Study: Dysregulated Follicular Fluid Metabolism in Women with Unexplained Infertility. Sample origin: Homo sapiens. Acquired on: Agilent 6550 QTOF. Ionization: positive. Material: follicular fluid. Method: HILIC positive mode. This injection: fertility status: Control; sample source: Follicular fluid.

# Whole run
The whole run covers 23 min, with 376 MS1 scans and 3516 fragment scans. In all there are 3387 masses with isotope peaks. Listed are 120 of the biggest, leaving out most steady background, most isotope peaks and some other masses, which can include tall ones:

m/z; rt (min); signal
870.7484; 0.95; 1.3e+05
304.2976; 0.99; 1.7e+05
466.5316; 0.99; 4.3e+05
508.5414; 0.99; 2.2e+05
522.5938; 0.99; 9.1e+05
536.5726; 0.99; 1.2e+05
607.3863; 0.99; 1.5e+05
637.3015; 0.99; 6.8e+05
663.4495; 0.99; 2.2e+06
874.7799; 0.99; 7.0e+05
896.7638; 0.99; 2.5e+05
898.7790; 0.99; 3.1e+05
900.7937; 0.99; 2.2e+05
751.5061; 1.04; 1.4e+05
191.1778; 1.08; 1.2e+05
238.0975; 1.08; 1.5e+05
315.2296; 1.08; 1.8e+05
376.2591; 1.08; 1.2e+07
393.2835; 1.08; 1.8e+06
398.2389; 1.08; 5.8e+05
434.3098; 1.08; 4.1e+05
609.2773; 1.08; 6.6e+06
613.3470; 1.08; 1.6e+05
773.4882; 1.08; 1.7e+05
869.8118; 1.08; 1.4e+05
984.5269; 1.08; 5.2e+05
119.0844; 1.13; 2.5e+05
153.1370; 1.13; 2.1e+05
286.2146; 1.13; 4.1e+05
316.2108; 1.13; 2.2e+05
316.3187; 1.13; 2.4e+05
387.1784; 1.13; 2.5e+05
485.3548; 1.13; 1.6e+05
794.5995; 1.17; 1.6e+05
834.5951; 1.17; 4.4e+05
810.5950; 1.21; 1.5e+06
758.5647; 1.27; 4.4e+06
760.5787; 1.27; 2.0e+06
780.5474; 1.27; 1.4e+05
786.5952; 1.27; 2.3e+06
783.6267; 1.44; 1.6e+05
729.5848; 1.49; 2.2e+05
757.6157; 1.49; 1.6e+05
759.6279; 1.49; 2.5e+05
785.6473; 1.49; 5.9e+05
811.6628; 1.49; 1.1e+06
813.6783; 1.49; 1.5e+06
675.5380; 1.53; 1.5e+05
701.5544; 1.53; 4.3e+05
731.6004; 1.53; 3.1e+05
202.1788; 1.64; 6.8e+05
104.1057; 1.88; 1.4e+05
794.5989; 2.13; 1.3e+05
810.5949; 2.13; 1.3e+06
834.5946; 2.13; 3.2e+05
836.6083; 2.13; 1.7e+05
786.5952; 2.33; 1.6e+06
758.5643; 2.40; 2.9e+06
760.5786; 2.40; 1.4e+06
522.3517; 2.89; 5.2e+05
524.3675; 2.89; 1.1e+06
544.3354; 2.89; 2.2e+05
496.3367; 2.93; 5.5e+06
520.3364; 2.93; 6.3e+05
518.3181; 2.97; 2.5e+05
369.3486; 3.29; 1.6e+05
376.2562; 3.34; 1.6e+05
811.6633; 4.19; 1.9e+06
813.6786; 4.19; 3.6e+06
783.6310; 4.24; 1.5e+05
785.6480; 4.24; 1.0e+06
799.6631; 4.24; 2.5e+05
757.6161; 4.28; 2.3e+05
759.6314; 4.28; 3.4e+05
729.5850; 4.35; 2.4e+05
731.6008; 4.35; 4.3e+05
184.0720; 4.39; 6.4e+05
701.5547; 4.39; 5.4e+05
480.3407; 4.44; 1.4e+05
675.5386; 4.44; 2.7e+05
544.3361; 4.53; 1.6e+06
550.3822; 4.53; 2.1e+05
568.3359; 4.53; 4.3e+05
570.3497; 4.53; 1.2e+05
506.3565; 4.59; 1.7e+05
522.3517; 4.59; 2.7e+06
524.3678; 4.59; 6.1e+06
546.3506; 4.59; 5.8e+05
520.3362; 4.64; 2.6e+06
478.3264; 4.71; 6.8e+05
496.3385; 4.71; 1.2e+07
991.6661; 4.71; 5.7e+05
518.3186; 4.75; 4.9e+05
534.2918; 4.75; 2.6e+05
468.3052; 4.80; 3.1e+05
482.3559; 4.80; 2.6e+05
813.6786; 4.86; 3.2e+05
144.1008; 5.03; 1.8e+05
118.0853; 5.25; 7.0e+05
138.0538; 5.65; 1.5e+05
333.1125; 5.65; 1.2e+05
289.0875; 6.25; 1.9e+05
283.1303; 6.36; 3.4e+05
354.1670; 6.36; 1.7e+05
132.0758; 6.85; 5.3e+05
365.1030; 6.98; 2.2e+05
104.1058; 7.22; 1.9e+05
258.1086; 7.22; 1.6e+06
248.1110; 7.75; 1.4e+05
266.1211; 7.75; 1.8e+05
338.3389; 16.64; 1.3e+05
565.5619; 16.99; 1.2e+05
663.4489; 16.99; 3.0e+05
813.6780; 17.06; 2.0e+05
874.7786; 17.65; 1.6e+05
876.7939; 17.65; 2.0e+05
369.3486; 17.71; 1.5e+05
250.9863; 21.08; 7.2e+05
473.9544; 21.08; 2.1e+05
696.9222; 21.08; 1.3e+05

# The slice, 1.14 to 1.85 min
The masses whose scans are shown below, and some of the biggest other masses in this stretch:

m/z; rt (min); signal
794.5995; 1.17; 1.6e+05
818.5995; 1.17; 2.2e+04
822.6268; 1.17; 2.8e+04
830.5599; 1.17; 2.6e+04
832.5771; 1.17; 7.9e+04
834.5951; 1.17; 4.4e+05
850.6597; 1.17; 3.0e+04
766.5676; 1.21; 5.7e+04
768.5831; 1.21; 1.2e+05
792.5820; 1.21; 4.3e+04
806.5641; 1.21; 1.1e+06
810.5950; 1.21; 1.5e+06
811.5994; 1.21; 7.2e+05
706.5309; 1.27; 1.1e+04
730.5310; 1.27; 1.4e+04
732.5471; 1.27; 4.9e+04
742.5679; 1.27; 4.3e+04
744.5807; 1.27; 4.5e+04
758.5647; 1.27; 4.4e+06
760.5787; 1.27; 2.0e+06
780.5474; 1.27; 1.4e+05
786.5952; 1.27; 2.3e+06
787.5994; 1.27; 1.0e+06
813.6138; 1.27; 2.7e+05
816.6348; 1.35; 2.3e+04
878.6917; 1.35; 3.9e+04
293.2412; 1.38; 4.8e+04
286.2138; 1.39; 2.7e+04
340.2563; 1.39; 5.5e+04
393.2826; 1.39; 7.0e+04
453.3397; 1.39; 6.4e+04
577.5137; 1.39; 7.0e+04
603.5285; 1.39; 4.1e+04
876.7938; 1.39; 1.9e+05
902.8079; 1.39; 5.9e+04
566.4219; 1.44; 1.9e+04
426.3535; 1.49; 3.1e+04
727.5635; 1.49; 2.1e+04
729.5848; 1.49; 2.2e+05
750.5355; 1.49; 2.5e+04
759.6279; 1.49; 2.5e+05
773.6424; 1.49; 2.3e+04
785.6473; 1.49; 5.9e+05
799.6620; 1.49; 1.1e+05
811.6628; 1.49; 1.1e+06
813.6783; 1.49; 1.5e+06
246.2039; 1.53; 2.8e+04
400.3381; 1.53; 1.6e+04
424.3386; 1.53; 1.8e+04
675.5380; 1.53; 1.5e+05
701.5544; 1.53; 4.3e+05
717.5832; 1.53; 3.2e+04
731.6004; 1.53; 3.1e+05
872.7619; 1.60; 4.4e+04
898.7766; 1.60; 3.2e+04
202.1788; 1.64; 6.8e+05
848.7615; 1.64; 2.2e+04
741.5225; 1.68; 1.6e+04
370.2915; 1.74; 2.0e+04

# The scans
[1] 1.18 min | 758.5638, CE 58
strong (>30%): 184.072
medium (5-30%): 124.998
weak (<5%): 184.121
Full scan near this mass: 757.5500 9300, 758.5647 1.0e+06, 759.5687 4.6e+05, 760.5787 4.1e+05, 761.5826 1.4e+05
PC 34:2, C42H80NO8P, [M+H]+; phosphatidylcholine by its class-specific fragments. Only the total of carbons and double bonds is known.

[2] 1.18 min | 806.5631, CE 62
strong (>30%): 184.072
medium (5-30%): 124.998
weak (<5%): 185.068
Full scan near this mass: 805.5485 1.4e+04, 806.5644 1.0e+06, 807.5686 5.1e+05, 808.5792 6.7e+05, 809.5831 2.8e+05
Fragments are those of a phosphatidylcholine. Mass fits PC 38:6, C46H80NO8P, as [M+H]+. Only the total of carbons and double bonds is known.

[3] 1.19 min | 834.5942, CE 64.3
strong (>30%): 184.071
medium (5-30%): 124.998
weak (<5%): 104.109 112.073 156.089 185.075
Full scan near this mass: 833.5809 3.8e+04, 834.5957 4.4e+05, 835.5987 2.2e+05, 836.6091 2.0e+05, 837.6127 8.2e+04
Level 3: PC 40:6 | C48H84NO8P | [M+H]+. Sum composition; the individual chains are not resolved.

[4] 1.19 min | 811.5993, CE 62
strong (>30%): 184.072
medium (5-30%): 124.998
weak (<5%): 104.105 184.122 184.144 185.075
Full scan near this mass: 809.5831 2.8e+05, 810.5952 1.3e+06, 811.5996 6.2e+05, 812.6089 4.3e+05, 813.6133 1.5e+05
Probably PC 38:4, C46H84NO8P, as [M+H]+. What was isolated is the M+1 isotope of that ion. Confidence 0.77.

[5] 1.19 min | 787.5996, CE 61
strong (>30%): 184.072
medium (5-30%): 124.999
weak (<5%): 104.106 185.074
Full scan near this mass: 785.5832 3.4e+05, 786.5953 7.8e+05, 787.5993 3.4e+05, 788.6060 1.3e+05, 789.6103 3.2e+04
Best ion formula, uncertain: C44H85NO8P+. Confidence 0.89. Class: Glycerophospholipids. What was isolated is the M+1 isotope of that ion.

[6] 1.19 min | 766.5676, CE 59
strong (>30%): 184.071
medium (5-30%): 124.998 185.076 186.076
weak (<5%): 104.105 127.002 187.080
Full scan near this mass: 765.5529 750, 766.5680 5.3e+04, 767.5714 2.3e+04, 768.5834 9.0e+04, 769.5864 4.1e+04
[M+H]+ of PC O-36:5, C44H80NO7P (rule-based lipid annotation). Only the total of carbons and double bonds is known.

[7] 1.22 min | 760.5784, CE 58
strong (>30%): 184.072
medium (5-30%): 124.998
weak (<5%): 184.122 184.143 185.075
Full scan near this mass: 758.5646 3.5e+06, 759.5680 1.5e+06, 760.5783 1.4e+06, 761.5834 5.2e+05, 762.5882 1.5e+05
Fragments are those of a phosphatidylcholine. Mass fits PC 34:1, C42H82NO8P, as [M+H]+. Sum composition; the individual chains are not resolved.

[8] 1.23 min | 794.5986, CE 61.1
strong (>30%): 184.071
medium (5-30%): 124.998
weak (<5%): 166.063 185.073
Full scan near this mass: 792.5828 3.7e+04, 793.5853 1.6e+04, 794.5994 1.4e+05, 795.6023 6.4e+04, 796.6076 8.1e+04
[M+H]+ of PC O-38:5, C46H84NO7P (rule-based lipid annotation). Sum composition; the individual chains are not resolved.

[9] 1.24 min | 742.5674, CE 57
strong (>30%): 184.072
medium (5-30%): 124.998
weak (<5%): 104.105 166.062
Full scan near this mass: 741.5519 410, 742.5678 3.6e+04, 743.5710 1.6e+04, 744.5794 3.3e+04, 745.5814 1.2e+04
C42H81NO7P+; most likely C42H80NO7P as [M+H]+. No structure assigned. Confidence 0.99. Class: Glycerophospholipids.

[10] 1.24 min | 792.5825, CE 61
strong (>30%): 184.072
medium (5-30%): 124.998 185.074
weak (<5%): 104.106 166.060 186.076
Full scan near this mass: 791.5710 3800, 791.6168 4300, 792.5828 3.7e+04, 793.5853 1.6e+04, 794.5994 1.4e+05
Probably PC O-38:6, C46H82NO7P, as [M+H]+. Confidence 0.86.

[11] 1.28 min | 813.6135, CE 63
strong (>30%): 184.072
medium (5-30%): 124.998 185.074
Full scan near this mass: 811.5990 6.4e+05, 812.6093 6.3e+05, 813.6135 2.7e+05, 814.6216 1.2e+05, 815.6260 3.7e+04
Probably PC 38:3, C46H86NO8P, as [M+H]+. What was isolated is the M+1 isotope of that ion. Confidence 0.88.

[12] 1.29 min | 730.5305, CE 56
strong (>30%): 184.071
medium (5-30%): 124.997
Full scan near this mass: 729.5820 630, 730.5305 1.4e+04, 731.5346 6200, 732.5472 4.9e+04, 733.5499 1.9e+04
phosphatidylcholine; PC 32:2; C40H76NO8P; [M+H]+. Sum composition; the individual chains are not resolved.

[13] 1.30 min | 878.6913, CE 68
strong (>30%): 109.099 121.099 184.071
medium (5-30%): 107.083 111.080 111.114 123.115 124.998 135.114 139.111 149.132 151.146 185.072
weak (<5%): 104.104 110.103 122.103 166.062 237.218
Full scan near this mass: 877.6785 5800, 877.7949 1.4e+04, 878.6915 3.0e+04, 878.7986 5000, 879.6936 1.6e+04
Level 3: PC O-44:5 | C52H96NO7P | [M+H]+. Sum composition; the individual chains are not resolved.

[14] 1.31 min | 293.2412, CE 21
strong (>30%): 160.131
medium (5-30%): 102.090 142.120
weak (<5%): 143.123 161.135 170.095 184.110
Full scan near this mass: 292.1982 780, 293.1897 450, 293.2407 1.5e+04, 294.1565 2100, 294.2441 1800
[M+H]+ of C14H32N2O4; best candidate, uncertain: Edetol, CC(O)CN(CCN(CC(C)O)CC(C)O)CC(C)O. The call may need more than this one scan. Confidence 0.63.
Structure candidates for C14H32N2O4 [M+H]+, most likely first: Edetol, CC(O)CN(CCN(CC(C)O)CC(C)O)CC(C)O, p=0.63 | none of these, p=0.37

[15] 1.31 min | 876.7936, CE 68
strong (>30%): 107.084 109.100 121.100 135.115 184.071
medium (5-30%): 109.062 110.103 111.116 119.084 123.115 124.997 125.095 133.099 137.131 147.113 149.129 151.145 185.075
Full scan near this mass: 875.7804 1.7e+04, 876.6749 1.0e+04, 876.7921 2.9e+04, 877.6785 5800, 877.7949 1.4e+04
Fragments with one fitting formula: 135.115 C10H15+, 121.100 C9H13+, 119.084 C9H11+, 111.116 C8H15+, 109.100 C8H13+. No formula scored well. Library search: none.

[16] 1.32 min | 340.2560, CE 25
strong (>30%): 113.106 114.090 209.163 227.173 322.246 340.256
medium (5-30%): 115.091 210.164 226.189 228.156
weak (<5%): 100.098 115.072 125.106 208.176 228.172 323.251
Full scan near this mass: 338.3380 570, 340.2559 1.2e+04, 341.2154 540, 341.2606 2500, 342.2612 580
Precursor loses H2O to 322.246. Tentatively O=C1CCCCCNC(=O)CCCCCNC(=O)CCCCCN1 or a related isomer (C18H33N3O3, [M+H]+). Confidence 0.52. Class: Lactams.
Structure candidates for C18H33N3O3 [M+H]+, most likely first: O=C1CCCCCNC(=O)CCCCCNC(=O)CCCCCN1, p=0.42 | none of these, p=0.58

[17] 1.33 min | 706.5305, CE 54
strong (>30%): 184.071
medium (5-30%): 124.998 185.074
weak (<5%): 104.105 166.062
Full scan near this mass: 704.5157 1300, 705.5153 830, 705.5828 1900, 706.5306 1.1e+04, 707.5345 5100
Lipid: PC 30:0 (C38H76NO8P, [M+H]+).

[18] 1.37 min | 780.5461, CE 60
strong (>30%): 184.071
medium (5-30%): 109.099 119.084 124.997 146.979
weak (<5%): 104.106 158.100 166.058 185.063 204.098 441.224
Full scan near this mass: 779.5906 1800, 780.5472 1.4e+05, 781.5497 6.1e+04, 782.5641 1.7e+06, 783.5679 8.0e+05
Elutes with scan 1, and the two masses fit one molecule, C42H80NO8P, as [M+H]+ there and [M+Na]+ here. So this ion is probably C42H80NNaO8P+.

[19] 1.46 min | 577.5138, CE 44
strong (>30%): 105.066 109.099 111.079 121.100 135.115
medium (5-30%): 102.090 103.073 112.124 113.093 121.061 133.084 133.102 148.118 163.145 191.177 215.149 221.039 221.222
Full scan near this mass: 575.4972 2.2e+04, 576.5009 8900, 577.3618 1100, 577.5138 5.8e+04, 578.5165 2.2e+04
Best ion formula, uncertain: C37H69O4+. Confidence 0.56.

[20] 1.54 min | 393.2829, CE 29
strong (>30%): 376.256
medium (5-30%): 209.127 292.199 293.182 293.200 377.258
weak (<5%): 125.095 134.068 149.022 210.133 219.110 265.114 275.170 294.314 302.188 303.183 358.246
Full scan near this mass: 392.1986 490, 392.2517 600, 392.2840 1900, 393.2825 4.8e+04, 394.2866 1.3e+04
Precursor loses NH3 to 376.256. Tentatively CC(C)(C)C(=O)Nc1cc(NC(=O)C(C)(C)C)cc(NC(=O)C(C)(C)C)c1 or a related isomer (C21H33N3O3, [M+NH4]+). Confidence 0.51. Class: Benzene and substituted derivatives.
Structure candidates for C21H33N3O3 [M+NH4]+, most likely first: CC(C)(C)C(=O)Nc1cc(NC(=O)C(C)(C)C)cc(NC(=O)C(C)(C)C)c1, p=0.38 | N-[3,5-bis(2-methylbutanoylamino)phenyl]-2-methylbutanamide, CCC(C)C(=O)Nc1cc(NC(=O)C(C)CC)cc(NC(=O)C(C)CC)c1, p=0.05 | none of these, p=0.57

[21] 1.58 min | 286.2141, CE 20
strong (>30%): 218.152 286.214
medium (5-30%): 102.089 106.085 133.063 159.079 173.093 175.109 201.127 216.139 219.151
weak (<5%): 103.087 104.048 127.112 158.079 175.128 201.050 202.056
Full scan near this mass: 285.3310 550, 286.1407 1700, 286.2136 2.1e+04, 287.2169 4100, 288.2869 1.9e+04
Precursor loses C5H8 to 218.152. Formula candidates: C19H28NO+, score 0.14. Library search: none.

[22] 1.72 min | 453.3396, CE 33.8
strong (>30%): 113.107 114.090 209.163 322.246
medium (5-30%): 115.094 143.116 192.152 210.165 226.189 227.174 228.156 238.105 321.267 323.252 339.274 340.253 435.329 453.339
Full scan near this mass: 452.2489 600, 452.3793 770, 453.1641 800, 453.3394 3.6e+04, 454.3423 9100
Composition C24H45N4O4+; not identified further. Confidence 0.99. Class: Lactams.

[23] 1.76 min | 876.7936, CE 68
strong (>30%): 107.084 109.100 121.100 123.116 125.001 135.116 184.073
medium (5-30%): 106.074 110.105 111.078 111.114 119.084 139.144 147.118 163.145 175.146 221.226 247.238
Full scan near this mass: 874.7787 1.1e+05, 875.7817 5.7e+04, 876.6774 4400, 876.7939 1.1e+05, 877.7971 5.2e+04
Fragments with one fitting formula: 135.116 C10H15+, 123.116 C9H15+, 121.100 C9H13+, 107.084 C8H11+. No formula scored well. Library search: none.

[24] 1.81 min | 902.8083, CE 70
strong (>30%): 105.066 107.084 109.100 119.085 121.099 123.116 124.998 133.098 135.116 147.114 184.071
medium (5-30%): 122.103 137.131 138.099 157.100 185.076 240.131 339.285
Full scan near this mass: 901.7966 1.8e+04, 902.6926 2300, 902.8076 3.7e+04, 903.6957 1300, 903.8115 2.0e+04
Fragments with one fitting formula: 157.100 C12H13+, 135.116 C10H15+, 119.085 C9H11+, 109.100 C8H13+, 107.084 C8H11+. No formula scored well. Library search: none.

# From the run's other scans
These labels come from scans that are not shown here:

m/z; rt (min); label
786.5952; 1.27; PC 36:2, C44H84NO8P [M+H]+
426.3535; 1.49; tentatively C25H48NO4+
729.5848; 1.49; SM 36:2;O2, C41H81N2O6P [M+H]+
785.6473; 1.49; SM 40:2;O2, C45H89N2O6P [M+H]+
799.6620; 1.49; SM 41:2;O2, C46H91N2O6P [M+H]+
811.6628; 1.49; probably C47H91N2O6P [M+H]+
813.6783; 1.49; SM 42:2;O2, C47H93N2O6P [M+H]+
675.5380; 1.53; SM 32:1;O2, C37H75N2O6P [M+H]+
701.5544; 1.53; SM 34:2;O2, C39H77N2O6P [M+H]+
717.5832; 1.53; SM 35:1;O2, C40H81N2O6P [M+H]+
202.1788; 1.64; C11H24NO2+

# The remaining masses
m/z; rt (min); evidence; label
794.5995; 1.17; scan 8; PC O-38:5, C46H84NO7P [M+H]+
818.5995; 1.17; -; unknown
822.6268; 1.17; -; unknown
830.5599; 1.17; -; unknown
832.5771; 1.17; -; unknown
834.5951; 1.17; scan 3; PC 40:6, C48H84NO8P [M+H]+
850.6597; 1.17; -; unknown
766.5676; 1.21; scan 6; PC O-36:5, C44H80NO7P [M+H]+
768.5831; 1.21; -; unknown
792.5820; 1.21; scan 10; likely PC O-38:6, C46H82NO7P [M+H]+
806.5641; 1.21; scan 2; PC 38:6, C46H80NO8P [M+H]+
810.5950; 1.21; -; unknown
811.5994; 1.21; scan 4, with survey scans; probably an isotope peak of 810.5950
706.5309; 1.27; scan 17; PC 30:0, C38H76NO8P [M+H]+
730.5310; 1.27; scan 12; PC 32:2, C40H76NO8P [M+H]+
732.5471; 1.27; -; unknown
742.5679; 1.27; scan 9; probably C42H80NO7P [M+H]+
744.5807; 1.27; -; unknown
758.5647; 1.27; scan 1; PC 34:2, C42H80NO8P [M+H]+
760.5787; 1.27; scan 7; PC 34:1, C42H82NO8P [M+H]+
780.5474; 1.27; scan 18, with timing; probably [M+Na]+ of the molecule that gives 758.5647 (PC 34:2)
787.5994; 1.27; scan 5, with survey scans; probably an isotope peak of 786.5952
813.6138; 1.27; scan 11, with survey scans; probably an isotope peak of 812.6096
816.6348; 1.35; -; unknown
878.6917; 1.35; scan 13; PC O-44:5, C52H96NO7P [M+H]+
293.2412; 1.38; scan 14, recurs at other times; tentatively Edetol, C14H32N2O4 [M+H]+, usually a lab contaminant (perhaps background, or a peak's tail)
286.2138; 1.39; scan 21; unknown
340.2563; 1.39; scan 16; tentatively O=C1CCCCCNC(=O)CCCCCNC(=O)CCCCCN1 or an isomer, C18H33N3O3 [M+H]+, usually a lab contaminant
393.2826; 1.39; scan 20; tentatively CC(C)(C)C(=O)Nc1cc(NC(=O)C(C)(C)C)cc(NC(=O)C(C)(C)C)c1 or an isomer, C21H33N3O3 [M+NH4]+, usually a lab contaminant
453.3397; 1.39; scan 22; C24H45N4O4+
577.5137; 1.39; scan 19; tentatively C37H69O4+
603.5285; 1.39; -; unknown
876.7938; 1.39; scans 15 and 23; unknown
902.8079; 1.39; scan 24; unknown
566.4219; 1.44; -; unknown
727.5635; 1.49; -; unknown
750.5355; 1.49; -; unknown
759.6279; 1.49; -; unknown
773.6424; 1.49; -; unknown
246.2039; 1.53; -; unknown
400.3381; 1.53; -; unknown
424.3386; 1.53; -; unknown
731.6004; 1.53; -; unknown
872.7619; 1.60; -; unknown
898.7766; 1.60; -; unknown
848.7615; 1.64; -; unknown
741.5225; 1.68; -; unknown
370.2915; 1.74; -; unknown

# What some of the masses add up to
- At 1.27 min, 2 masses probably come from one molecule, PC 34:2 (C42H80NO8P): 758.5647 [M+H]+ and 780.5474 [M+Na]+.